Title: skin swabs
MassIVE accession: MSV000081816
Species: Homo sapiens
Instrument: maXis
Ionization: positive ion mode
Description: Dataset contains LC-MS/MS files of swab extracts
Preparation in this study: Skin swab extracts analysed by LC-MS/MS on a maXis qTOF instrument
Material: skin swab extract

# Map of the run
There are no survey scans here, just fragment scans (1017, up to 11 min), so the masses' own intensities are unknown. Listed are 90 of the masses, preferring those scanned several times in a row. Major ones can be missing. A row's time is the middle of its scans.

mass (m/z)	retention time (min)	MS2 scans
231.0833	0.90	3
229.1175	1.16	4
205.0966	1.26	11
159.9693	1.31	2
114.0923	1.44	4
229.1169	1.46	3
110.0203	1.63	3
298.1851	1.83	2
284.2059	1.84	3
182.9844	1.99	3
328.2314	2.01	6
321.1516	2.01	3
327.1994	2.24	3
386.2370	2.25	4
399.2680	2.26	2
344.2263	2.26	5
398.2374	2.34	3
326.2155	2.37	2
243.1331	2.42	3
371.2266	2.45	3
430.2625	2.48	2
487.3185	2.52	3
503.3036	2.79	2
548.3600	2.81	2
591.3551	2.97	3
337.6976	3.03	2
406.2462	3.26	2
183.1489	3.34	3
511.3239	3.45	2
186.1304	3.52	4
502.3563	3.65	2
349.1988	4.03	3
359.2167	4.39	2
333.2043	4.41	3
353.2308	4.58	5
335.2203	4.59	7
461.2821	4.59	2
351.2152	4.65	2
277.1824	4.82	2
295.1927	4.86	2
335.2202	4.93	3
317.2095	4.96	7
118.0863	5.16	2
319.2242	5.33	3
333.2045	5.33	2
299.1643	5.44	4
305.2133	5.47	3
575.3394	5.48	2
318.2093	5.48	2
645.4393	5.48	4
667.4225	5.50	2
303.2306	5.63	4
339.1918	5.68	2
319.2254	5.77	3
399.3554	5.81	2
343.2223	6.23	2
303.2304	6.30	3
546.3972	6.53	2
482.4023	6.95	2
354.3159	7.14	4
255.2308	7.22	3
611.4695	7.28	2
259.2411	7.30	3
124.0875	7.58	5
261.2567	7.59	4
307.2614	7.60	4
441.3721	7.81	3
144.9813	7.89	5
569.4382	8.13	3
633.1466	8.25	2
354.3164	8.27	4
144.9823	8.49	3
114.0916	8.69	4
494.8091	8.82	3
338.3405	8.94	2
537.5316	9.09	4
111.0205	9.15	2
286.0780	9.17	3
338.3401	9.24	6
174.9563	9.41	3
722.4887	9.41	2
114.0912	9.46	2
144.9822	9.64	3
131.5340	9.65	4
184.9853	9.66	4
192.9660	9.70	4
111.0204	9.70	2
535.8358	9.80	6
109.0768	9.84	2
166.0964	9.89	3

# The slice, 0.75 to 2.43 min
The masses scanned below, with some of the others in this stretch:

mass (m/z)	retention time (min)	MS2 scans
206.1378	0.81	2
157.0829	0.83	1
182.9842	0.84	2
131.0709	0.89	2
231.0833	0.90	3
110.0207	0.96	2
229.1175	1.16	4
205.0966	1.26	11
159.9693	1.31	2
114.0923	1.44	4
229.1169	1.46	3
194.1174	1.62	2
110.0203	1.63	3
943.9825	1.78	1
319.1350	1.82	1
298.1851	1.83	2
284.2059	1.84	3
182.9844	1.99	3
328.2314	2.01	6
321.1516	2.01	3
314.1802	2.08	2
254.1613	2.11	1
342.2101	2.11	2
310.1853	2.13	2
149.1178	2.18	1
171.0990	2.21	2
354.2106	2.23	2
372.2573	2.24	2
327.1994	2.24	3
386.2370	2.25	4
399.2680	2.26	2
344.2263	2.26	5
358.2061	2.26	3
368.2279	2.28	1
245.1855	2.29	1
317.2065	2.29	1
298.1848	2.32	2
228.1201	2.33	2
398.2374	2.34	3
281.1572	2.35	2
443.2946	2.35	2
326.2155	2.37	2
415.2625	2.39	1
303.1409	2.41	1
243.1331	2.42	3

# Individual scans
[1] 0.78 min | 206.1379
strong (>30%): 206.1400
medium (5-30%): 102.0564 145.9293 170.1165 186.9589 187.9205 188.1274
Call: Likely formula C9H19NO4 ([M+H]+, ion C9H20NO4+).
Assigned peaks: m/z 102.0564 C4H8NO2+ | m/z 170.1165 C9H16NO2+ (2 H2O lost) | m/z 188.1274 C9H18NO3+ (H2O lost) | m/z 206.1400 precursor
Candidates for C9H19NO4 [M+H]+, with the chance of each: Dexpanthenol, CC(C)(CO)C(O)C(=O)NCCCO 0.23 | 2-propylazepane-3,4,5,6-tetrol, CCCC1NCC(O)C(O)C(O)C1O 0.03 | something else 0.74

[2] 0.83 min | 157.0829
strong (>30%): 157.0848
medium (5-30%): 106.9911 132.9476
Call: Tentative composition C6H14NaO3+. This ion alone may not settle the call.

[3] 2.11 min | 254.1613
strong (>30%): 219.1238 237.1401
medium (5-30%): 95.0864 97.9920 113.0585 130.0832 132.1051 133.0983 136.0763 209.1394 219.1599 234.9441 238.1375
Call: Mass differences fit H2O + NH3 to 219.1238. Small ions: 95.0864 C7H11+.

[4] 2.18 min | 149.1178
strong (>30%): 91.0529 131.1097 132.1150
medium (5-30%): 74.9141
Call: Composition C7H17O3+; not identified further. A better scan would help confirm this.

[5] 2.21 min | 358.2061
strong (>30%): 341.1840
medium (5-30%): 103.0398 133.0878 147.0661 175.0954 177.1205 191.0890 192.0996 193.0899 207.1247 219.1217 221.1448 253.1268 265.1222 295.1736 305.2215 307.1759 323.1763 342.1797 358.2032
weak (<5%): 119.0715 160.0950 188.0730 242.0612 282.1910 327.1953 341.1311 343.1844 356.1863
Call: Tentative composition C15H28N5O5+.
Assigned peaks: m/z 103.0398 C4H7O3+ | m/z 119.0715 C5H11O3+ | m/z 175.0954 C8H15O4+ | m/z 219.1217 C10H19O5+ | m/z 253.1268 C11H17N4O3+ | m/z 282.1910 C13H24N5O2+ (C2H4O3 lost) | m/z 295.1736 C14H23N4O3+ (CH5NO2 lost) | m/z 341.1840 C15H25N4O5+ (NH3 lost) | m/z 342.1797 C14H24N5O5+ (CH4 lost)

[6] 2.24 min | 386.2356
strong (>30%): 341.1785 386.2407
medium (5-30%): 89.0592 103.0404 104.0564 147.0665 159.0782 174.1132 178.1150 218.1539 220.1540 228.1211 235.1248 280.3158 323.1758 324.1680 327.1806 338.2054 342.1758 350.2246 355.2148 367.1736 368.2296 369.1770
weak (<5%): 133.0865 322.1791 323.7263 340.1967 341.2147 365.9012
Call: Mass differences fit C2H7N to 341.1785. Small ions: 89.0592 C4H9O2+. Possible markers: 89.0592 (polyethylene glycol unit).

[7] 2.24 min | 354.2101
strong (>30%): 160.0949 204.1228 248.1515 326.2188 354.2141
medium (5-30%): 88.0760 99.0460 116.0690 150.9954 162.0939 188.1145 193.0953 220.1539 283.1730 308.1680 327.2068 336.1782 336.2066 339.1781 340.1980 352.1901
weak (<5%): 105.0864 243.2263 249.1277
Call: Likely formula C15H31NO8 ([M+H]+, ion C15H32NO8+).
Assigned peaks: m/z 88.0760 C4H10NO+ | m/z 116.0690 C5H10NO2+ | m/z 160.0949 C7H14NO3+ | m/z 204.1228 C9H18NO4+ | m/z 220.1539 C10H22NO4+ | m/z 248.1515 C11H22NO5+ | m/z 283.1730 C12H27O7+ (C3H5NO lost) | m/z 308.1680 C13H26NO7+ (C2H6O lost) | m/z 326.2188 C14H32NO7+ (CO lost) | m/z 340.1980 C14H30NO8+ (CH2 lost) | m/z 354.2141 precursor

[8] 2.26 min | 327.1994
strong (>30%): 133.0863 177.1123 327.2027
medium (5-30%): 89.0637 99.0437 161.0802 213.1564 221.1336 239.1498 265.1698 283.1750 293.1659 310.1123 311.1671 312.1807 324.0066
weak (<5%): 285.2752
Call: [M+H]+ of C14H30O8: heptaethylene glycol, OCCOCCOCCOCCOCCOCCOCCO.
Assigned peaks: m/z 99.0437 C5H7O2+ | m/z 133.0863 C6H13O3+ (piece *CCOCCOCCO) | m/z 161.0802 C7H13O4+ | m/z 177.1123 C8H17O4+ (piece *CCOCCOCCOCCO) | m/z 239.1498 C10H23O6+ (piece *OCCOCCOCCOCCOCCO) | m/z 283.1750 C12H27O7+ (C2H4O lost) | m/z 311.1671 C13H27O8+ (CH4 lost) | m/z 327.2027 precursor
Candidates for C14H30O8 [M+H]+, with the chance of each: heptaethylene glycol, OCCOCCOCCOCCOCCOCCOCCO 0.95 | something else 0.05

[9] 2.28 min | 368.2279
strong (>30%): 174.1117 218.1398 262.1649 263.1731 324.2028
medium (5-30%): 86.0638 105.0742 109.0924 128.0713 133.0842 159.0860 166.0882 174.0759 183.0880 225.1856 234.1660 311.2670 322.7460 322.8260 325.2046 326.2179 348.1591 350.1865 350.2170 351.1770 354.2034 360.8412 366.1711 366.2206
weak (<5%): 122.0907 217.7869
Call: [M+CH3CN+H]+ of C14H30O8; a weak lead is heptaethylene glycol, OCCOCCOCCOCCOCCOCCOCCO or something close to it. This ion alone may not settle the call.
Assigned peaks: m/z 128.0713 C6H10NO2+ | m/z 133.0842 C6H13O3+ | m/z 174.0759 C7H12NO4+ | m/z 174.1117 C8H16NO3+ | m/z 218.1398 C10H20NO4+ | m/z 225.1856 C14H25O2+ | m/z 262.1649 C12H24NO5+ | m/z 324.2028 C14H30NO7+ (C2H4O lost) | m/z 326.2179 C14H32NO7+ (C2H2O lost) | m/z 350.2170 C16H32NO7+ (H2O lost)

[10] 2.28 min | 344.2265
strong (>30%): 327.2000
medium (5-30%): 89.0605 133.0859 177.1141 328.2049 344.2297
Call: Appears at about the same time as scan 8, and together they fit one molecule, C14H30O8, as [M+H]+ there and [M+NH4]+ here. [M+NH4]+ of C14H30O8: heptaethylene glycol, OCCOCCOCCOCCOCCOCCOCCO.
Assigned peaks: m/z 89.0605 C4H9O2+ (piece *CCOCCO) | m/z 133.0859 C6H13O3+ (piece *CCOCCOCCO) | m/z 327.2000 C14H31O8+ (NH3 lost) | m/z 344.2297 precursor
Candidates for C14H30O8 [M+NH4]+, with the chance of each: heptaethylene glycol, OCCOCCOCCOCCOCCOCCOCCO 0.97 | something else 0.03

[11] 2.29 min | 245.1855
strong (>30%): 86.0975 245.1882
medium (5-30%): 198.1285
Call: [M+H]+ of C12H24N2O3; a weak lead is Leucylleucine, CC(C)CC(N)C(=O)NC(CC(C)C)C(=O)O or something close to it. Likely class: Carboxylic acids and derivatives. A better scan would help confirm this.
Assigned peaks: m/z 86.0975 C5H12N+ | m/z 245.1882 precursor
Candidates for C12H24N2O3 [M+H]+, with the chance of each: Leucylleucine, CC(C)CC(N)C(=O)NC(CC(C)C)C(=O)O 0.35 | H-Leu-Ile-OH, CCC(C)C(NC(=O)C(N)CC(C)C)C(=O)O 0.04 | something else 0.61

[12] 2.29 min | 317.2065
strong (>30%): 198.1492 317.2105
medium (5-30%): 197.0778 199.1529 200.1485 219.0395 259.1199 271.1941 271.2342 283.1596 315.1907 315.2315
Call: Tentative composition C15H29N2O5+. This ion alone may not settle the call.
Assigned peaks: m/z 198.1492 C11H20NO2+

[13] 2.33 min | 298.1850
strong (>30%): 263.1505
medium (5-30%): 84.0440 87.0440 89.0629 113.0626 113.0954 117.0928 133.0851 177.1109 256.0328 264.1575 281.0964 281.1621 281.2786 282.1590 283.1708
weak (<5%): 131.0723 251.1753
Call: Tentative formulas, best first: C12H28NO7+ 0.50. Assuming C12H28NO7+: fragments: 281.1621 C12H25O7+, 263.1505 C12H23O6+, 177.1109 C8H17O4+, 133.0851 C6H13O3+, 113.0954 C7H13O+, 87.0440 C4H7O2+.

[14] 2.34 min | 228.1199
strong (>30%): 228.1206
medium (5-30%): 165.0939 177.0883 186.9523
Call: Composition C9H19NNaO4+; not identified further. This ion alone may not settle the call.

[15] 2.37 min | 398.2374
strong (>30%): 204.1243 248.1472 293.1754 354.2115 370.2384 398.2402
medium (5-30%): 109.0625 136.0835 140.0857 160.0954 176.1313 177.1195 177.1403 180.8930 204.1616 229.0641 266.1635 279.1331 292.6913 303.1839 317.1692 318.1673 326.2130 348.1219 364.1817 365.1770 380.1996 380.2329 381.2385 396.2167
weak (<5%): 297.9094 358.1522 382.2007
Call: Likely formula C17H35NO9 ([M+H]+, ion C17H36NO9+). A better scan would help confirm this.
Assigned peaks: m/z 160.0954 C7H14NO3+ | m/z 204.1243 C9H18NO4+ | m/z 248.1472 C11H22NO5+ | m/z 326.2130 C14H32NO7+ (C3H4O2 lost) | m/z 354.2115 C15H32NO8+ (C2H4O lost) | m/z 398.2402 precursor
Candidates for C17H35NO9 [M+H]+, with the chance of each: O=CN(CCOCCOCCOCCO)CCOCCOCCOCCO (in silico) 0.10 | something else 0.90

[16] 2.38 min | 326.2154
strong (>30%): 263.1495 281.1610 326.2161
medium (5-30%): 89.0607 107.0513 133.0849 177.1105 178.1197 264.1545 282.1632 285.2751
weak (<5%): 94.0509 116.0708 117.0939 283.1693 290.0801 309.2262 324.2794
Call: Small ions: 89.0607 C4H9O2+. Tentative formulas, best first: C14H32NO7+ 0.23.

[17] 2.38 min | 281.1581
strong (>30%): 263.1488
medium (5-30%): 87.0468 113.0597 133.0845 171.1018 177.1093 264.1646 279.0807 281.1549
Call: Mass differences fit H2O to 263.1488. Tentative formulas, best first: C12H25O7+ 0.58; C13H21N4O3+ 0.38. The first would be C12H24O7 as [M+H]+. Assuming C12H25O7+: assigned product ions: 263.1488 C12H23O6+, 171.1018 C9H15O3+, 133.0845 C6H13O3+, 113.0597 C6H9O2+.

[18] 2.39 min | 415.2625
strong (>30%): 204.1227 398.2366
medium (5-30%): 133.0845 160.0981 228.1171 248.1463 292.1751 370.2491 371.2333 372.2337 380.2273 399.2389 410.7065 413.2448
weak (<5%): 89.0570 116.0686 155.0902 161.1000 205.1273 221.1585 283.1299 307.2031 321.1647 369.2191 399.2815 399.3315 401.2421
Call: Elutes with scan 15, and the two masses fit one molecule, C17H35NO9, as [M+H]+ there and [M+NH4]+ here. The ion is then C17H39N2O9+.
Assigned peaks: m/z 116.0686 C5H10NO2+ | m/z 133.0845 C6H13O3+ | m/z 160.0981 C7H14NO3+ | m/z 204.1227 C9H18NO4+ | m/z 369.2191 C15H33N2O8+ (C2H6O lost) | m/z 380.2273 C17H34NO8+ (H2O + NH3 lost) | m/z 398.2366 C17H36NO9+ (NH3 lost)

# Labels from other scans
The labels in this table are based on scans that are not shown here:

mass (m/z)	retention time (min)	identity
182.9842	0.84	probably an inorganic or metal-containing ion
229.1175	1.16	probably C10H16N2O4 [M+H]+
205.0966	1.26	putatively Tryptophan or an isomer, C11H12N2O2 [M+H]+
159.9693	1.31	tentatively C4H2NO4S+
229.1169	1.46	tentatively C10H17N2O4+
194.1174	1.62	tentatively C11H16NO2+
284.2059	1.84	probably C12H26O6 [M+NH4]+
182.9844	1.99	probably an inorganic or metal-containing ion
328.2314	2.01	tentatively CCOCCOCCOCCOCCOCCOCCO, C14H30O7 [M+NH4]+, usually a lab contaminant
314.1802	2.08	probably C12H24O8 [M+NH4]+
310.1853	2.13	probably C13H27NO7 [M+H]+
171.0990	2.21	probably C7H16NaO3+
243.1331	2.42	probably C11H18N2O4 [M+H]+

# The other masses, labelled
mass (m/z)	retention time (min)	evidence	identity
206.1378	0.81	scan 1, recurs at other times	probably C9H19NO4 [M+H]+ (perhaps background, or a peak's tail)
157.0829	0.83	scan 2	tentatively C6H14NaO3+
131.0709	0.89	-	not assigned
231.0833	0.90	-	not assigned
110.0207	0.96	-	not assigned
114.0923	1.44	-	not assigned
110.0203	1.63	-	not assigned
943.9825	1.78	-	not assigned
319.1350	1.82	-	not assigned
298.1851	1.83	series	likely a PEG-type polymer or detergent, one of a series 44.026 Da apart in neutral mass
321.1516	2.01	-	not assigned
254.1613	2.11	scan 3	not assigned
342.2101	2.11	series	likely a PEG-type polymer or detergent, one of a series 44.026 Da apart in neutral mass
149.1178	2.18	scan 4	probably C7H17O3+
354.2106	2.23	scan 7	probably C15H31NO8 [M+H]+
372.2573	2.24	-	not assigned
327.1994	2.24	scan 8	heptaethylene glycol, C14H30O8 [M+H]+, usually a lab contaminant
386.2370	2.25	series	likely a PEG-type polymer or detergent, one of a series 44.026 Da apart in neutral mass
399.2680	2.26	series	likely a PEG-type polymer or detergent, one of a series 44.026 Da apart in neutral mass
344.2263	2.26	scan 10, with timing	probably [M+NH4]+ of the molecule that gives 327.1994 (heptaethylene glycol), usually a lab contaminant
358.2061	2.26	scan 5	tentatively C15H28N5O5+
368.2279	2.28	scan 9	tentatively heptaethylene glycol or an isomer, C14H30O8 [M+CH3CN+H]+, usually a lab contaminant
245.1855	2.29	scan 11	tentatively Leucylleucine or an isomer, C12H24N2O3 [M+H]+
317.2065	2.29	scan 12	tentatively C15H29N2O5+
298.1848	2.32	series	likely a PEG-type polymer or detergent, one of a series 44.026 Da apart in neutral mass
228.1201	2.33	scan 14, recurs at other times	probably C9H19NNaO4+ (perhaps background, or a peak's tail)
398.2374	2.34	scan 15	probably C17H35NO9 [M+H]+
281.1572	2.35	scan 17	not assigned
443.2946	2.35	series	likely a PEG-type polymer or detergent, one of a series 44.026 Da apart in neutral mass
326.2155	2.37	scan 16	not assigned
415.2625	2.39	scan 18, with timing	probably [M+NH4]+ of the molecule that gives 398.2374 (C17H35NO9)
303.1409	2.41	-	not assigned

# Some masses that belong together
- At 2.24 min, 2 masses probably come from one molecule, heptaethylene glycol (C14H30O8), usually a lab contaminant: 327.1994 [M+H]+ and 344.2263 [M+NH4]+.
- At 2.34 min, 2 masses probably come from one molecule, C17H35NO9: 398.2374 [M+H]+ and 415.2625 [M+NH4]+.